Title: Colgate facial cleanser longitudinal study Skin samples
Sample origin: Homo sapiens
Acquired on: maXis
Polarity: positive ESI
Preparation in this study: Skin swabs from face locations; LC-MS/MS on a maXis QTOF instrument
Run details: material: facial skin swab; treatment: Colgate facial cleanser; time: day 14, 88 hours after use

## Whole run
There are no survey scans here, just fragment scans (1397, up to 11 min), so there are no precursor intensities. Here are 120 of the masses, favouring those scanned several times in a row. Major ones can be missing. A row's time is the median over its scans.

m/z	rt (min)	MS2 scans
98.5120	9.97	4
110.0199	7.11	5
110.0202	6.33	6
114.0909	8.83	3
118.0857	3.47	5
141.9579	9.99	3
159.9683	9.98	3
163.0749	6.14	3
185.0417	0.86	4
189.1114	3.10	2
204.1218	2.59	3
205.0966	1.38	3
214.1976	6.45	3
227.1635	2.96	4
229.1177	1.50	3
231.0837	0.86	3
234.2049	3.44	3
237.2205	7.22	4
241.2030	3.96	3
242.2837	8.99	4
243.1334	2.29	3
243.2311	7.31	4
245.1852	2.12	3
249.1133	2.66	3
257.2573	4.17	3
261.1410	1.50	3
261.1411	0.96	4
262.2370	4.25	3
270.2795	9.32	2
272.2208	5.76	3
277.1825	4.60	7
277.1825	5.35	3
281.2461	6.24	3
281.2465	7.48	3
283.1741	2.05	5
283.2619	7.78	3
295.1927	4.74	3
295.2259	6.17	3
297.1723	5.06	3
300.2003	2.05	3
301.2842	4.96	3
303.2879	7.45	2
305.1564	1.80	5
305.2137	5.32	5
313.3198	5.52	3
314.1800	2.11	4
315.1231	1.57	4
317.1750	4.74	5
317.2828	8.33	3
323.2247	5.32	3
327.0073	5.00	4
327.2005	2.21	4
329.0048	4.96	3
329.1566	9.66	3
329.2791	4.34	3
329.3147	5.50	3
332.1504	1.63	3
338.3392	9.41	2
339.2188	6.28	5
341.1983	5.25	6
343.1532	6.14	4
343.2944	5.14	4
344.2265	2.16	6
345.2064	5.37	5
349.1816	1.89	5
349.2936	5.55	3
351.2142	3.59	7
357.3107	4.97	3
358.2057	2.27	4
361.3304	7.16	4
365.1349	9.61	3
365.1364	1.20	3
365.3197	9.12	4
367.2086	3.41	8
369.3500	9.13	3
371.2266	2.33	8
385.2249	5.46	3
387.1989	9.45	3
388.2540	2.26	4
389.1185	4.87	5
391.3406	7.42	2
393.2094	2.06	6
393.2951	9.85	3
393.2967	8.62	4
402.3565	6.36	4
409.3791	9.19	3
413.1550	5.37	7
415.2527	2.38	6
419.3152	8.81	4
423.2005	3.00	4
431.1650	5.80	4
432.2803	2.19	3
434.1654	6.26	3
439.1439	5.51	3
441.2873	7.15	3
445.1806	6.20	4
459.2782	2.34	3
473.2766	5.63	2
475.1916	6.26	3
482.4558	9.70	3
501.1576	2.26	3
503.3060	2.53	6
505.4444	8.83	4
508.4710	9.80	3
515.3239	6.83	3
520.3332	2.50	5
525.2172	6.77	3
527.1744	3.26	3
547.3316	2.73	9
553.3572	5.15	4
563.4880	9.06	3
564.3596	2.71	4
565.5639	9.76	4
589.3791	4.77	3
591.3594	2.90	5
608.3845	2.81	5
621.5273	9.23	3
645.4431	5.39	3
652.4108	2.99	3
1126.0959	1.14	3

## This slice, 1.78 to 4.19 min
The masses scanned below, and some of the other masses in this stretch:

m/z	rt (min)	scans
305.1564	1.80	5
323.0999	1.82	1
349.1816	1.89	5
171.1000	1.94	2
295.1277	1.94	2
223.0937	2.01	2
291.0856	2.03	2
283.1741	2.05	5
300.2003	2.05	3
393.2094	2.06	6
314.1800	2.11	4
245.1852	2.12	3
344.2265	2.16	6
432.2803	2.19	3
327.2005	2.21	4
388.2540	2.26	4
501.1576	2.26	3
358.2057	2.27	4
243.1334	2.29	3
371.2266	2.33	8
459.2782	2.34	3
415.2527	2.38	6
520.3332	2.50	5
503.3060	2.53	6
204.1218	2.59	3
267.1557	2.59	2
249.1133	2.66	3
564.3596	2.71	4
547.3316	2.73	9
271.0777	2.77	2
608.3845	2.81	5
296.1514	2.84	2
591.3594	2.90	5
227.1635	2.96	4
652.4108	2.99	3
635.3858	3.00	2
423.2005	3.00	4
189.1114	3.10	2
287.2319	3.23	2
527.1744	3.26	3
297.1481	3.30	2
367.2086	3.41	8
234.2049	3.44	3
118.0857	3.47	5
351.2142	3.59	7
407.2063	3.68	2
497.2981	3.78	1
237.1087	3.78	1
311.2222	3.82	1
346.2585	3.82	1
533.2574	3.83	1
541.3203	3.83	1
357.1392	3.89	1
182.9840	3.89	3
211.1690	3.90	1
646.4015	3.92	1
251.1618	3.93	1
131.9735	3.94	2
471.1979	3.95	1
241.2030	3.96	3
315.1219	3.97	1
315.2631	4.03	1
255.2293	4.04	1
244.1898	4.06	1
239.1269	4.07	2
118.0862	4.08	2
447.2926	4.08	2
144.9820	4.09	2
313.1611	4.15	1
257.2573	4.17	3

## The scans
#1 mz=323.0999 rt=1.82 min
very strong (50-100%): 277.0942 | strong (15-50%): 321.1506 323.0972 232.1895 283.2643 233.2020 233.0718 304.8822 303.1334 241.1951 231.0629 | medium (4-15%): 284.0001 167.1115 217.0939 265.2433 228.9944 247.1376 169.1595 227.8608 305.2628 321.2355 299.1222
Losses from the precursor: CH2O2 to 277.0942.

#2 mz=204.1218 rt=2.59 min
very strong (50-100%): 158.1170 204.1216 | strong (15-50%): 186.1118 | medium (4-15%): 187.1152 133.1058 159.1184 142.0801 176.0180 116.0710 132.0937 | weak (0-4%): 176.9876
Composition C9H18NO4+; not identified further.
Assigned peaks:
116.0710: C5H10NO2+ (loss of C4H8O2)
158.1170: C8H16NO2+ (loss of CH2O2)
186.1118: C9H16NO3+ (loss of H2O)
204.1216: C9H18NO4+ (precursor)

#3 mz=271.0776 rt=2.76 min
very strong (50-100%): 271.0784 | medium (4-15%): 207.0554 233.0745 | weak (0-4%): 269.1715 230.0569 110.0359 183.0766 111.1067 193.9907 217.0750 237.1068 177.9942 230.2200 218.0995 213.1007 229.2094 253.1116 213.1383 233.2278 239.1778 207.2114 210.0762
No annotation.

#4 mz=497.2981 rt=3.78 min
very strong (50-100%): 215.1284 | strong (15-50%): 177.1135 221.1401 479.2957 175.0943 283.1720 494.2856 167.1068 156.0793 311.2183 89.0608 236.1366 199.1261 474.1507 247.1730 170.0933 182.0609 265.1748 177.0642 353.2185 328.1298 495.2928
Ion formula probably C23H45O11+. This scan alone may not settle the call. Much of the strong signal is not assigned to this ion.

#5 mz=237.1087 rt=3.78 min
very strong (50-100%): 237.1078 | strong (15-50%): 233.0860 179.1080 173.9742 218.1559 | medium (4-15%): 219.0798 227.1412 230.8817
Ion formula probably C11H18NaO4+. This scan alone may not settle the call.

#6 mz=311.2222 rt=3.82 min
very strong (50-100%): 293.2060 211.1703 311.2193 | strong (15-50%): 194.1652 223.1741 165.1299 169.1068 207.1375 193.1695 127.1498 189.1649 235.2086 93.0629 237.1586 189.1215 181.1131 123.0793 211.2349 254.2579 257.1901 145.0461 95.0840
Composition C18H31O4+; not identified further. This scan alone may not settle the call. Much of the strong signal is not assigned to this ion.

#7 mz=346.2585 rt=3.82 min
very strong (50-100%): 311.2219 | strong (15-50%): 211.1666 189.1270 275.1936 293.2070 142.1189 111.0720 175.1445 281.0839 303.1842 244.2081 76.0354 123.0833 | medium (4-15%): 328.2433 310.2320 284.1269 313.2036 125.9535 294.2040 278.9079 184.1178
Ion formula probably C18H36NO5+. Much of the strong signal is not assigned to this ion.

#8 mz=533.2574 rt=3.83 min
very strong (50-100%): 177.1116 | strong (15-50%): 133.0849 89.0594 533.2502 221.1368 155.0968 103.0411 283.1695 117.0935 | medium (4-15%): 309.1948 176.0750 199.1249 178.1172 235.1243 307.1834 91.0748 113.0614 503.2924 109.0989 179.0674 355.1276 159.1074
Fragments with one fitting formula: 91.0748 C4H11O2+, 89.0594 C4H9O2+. Possible markers: 89.0594 (polyethylene glycol unit).

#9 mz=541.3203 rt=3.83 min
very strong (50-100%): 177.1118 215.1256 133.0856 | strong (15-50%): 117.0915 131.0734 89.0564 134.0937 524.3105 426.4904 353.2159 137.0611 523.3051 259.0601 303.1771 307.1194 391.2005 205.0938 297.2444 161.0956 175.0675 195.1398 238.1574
Ion formula probably C25H49O12+.
Chance of each structure for C25H48O12 [M+H]+:
C#CCOCCOCCOCCOCCOCCOCCOCCOCCOCCOCCOCCO (15%)
other (85%)
Assigned peaks:
117.0915: C6H13O2+
133.0856: C6H13O3+
161.0956: C11H13O+
177.1118: C8H17O4+
215.1256: C11H19O4+
259.0601: C14H11O5+
297.2444: C18H33O3+
353.2159: C16H33O8+

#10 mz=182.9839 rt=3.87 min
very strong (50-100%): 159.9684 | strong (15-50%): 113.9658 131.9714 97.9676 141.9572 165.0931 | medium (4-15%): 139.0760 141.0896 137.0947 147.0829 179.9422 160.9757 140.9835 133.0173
Reads as inorganic or metal-containing ion.

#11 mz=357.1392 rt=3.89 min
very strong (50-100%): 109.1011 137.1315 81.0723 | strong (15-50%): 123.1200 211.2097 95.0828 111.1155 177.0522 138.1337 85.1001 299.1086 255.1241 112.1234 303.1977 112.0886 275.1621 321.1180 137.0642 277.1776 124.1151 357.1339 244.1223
Losses from the precursor: 2 H2O to 321.1180. Fragments with one fitting formula: 111.1155 C8H15+, 109.1011 C8H13+, 85.1001 C6H13+.

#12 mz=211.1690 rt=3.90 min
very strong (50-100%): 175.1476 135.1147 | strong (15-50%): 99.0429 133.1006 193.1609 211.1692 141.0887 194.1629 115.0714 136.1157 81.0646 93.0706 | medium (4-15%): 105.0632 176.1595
Composition C13H23O2+; not identified further. This scan alone may not settle the call.

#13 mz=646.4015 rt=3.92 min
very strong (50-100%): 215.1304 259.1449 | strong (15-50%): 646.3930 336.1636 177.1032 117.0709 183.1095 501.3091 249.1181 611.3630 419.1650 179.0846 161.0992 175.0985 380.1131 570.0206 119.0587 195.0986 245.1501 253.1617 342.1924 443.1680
Composition C29H60NO14+; not identified further. This scan alone may not settle the call.
Assigned peaks:
117.0709: C9H9+
179.0846: C14H11+
336.1636: C14H26NO8+
342.1924: C17H28NO6+
501.3091: C26H45O9+
611.3630: C29H55O13+ (loss of H2O + NH3)
646.3930: C29H60NO14+ (precursor)

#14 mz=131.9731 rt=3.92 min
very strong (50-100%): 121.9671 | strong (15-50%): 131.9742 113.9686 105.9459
Reads as inorganic or metal-containing ion.

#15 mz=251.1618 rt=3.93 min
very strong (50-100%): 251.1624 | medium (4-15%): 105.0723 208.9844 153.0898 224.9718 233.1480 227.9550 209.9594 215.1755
Ion formula probably C13H24NaO3+. This scan alone may not settle the call.

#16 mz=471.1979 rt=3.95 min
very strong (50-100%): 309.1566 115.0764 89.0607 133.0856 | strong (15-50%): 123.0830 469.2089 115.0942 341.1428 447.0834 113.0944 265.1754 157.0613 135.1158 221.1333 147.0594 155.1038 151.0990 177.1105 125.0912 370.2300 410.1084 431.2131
Ion formula probably C24H32NaO8+. Much of the strong signal is not assigned to this ion.

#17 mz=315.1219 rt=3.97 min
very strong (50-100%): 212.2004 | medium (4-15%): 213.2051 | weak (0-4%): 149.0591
Ion formula probably C18H19O5+. This scan alone may not settle the call. Much of the strong signal is not assigned to this ion.

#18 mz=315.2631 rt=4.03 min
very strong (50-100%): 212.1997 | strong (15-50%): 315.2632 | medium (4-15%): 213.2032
[M+H]+ of C17H34N2O3; best candidate, uncertain: 2-[3-(decanoylamino)propyl-dimethylazaniumyl]acetate, CCCCCCCCCC(=O)NCCC[N+](C)(C)CC(=O)[O-].
Chance of each structure for C17H34N2O3 [M+H]+:
2-[3-(decanoylamino)propyl-dimethylazaniumyl]acetate, CCCCCCCCCC(=O)NCCC[N+](C)(C)CC(=O)[O-] (68%)
other (32%)
Assigned peaks:
212.1997: C13H26NO+
315.2632: C17H35N2O3+ (precursor)

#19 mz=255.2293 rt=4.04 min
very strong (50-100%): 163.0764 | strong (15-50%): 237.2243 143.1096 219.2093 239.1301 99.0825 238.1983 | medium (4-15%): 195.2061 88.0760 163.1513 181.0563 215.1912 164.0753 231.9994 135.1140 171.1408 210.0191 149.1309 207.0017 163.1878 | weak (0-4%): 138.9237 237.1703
Composition C16H31O2+; not identified further. This scan alone may not settle the call. Much of the strong signal is not assigned to this ion.

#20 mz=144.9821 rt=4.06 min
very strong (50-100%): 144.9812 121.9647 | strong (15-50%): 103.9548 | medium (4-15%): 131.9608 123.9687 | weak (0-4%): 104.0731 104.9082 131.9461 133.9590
Reads as inorganic or metal-containing ion.

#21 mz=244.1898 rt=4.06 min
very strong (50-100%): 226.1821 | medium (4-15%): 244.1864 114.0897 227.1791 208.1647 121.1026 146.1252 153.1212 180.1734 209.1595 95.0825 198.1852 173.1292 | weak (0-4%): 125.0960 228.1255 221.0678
Composition C13H26NO3+; not identified further. This scan alone may not settle the call.

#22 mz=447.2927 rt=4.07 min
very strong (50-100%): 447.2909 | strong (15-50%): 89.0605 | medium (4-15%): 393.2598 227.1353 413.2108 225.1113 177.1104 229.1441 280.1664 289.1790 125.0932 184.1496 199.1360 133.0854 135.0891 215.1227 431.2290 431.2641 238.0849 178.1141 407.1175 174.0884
Ion formula probably C21H44NaO8+. Another ion of the same compound would help confirm this.

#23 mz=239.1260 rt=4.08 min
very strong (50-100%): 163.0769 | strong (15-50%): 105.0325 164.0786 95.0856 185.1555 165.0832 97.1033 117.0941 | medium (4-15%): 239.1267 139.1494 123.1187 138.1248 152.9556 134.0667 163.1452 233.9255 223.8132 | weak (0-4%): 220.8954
Composition C13H19O4+; not identified further. This scan alone may not settle the call.

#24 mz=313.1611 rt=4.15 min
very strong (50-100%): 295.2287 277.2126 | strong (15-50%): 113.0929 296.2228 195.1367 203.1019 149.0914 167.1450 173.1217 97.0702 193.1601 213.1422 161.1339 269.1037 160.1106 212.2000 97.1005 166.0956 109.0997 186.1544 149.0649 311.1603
Fragments with one fitting formula: 149.0914 C5H13N2O3+, 97.1005 C7H13+.

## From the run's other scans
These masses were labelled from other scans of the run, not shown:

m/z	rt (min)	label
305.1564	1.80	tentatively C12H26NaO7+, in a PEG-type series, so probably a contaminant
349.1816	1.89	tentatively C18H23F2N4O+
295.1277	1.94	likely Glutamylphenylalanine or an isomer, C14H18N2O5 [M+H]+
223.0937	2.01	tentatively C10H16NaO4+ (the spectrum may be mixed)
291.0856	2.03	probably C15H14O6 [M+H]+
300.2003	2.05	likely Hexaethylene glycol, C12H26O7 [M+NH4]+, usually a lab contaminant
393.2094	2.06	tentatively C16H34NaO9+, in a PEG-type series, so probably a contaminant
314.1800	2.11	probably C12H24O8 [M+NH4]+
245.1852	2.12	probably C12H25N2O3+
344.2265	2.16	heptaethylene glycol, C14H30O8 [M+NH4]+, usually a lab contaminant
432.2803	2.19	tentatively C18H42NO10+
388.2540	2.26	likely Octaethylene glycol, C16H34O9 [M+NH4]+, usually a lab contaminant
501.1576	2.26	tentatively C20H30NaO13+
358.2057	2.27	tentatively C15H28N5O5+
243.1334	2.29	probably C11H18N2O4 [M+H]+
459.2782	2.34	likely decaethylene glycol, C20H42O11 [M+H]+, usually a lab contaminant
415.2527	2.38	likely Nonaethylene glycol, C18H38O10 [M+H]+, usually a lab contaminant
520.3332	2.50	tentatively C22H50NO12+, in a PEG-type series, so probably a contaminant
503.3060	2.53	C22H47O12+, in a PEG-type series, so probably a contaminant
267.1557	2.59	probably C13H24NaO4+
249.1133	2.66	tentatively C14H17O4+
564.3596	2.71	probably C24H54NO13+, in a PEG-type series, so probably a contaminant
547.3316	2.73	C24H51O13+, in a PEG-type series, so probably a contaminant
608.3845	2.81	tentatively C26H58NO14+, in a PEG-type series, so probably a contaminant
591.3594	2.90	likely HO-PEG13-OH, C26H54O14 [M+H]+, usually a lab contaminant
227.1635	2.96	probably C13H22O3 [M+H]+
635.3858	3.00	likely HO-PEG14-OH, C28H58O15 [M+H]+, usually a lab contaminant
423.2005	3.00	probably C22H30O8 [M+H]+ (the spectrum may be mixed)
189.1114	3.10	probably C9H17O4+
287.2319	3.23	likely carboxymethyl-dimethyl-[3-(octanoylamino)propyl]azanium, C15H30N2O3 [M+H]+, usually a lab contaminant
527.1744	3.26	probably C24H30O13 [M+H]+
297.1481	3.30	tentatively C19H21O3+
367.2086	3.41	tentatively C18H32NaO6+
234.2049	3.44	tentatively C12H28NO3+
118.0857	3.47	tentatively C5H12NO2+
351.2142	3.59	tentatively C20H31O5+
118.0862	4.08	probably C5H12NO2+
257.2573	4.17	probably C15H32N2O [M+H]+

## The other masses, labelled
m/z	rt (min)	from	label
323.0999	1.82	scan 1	unassigned
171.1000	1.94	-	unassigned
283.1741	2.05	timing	probably [M+H]+ of the molecule that gives 300.2003 (likely Hexaethylene glycol), usually a lab contaminant
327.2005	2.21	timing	probably [M+H]+ of the molecule that gives 344.2265 (heptaethylene glycol), usually a lab contaminant
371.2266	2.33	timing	probably [M+H]+ of the molecule that gives 388.2540 (likely Octaethylene glycol), usually a lab contaminant
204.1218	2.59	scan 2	C9H18NO4+
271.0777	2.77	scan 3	unassigned
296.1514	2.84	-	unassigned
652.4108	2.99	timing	probably [M+NH4]+ of the molecule that gives 635.3858 (likely HO-PEG14-OH), usually a lab contaminant
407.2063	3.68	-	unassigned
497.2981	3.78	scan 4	tentatively C23H45O11+ (the spectrum may be mixed)
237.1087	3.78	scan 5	tentatively C11H18NaO4+
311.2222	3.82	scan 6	probably C18H31O4+ (the spectrum may be mixed)
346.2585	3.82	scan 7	tentatively C18H36NO5+ (the spectrum may be mixed)
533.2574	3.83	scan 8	unassigned
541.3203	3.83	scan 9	tentatively C25H49O12+
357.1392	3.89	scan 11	unassigned
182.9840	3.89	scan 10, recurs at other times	probably an inorganic or metal-containing ion (perhaps background, or a peak's tail)
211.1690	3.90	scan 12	probably C13H23O2+
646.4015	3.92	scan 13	probably C29H60NO14+
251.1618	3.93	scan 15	tentatively C13H24NaO3+
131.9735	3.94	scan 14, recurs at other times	probably an inorganic or metal-containing ion (perhaps background, or a peak's tail)
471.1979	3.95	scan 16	tentatively C24H32NaO8+ (the spectrum may be mixed)
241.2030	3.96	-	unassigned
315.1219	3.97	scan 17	tentatively C18H19O5+ (the spectrum may be mixed)
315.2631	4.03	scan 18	tentatively 2-[3-(decanoylamino)propyl-dimethylazaniumyl]acetate, C17H34N2O3 [M+H]+, usually a lab contaminant
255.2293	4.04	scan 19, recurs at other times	probably C16H31O2+ (the spectrum may be mixed) (perhaps background, or a peak's tail)
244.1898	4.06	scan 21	probably C13H26NO3+
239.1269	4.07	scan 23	probably C13H19O4+
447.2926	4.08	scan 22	tentatively C21H44NaO8+
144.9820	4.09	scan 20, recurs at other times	probably an inorganic or metal-containing ion (perhaps background, or a peak's tail)
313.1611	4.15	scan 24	unassigned

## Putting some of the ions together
- At 2.05 min, 2 masses probably come from one molecule, likely Hexaethylene glycol (C12H26O7), usually a lab contaminant: 300.2003 [M+NH4]+ and 283.1741 [M+H]+.
- At 2.16 min, 2 masses probably come from one molecule, heptaethylene glycol (C14H30O8), usually a lab contaminant: 344.2265 [M+NH4]+ and 327.2005 [M+H]+.
- At 2.26 min, 2 masses probably come from one molecule, likely Octaethylene glycol (C16H34O9), usually a lab contaminant: 388.2540 [M+NH4]+ and 371.2266 [M+H]+.
- At 3.00 min, 2 masses probably come from one molecule, likely HO-PEG14-OH (C28H58O15), usually a lab contaminant: 635.3858 [M+H]+ and 652.4108 [M+NH4]+.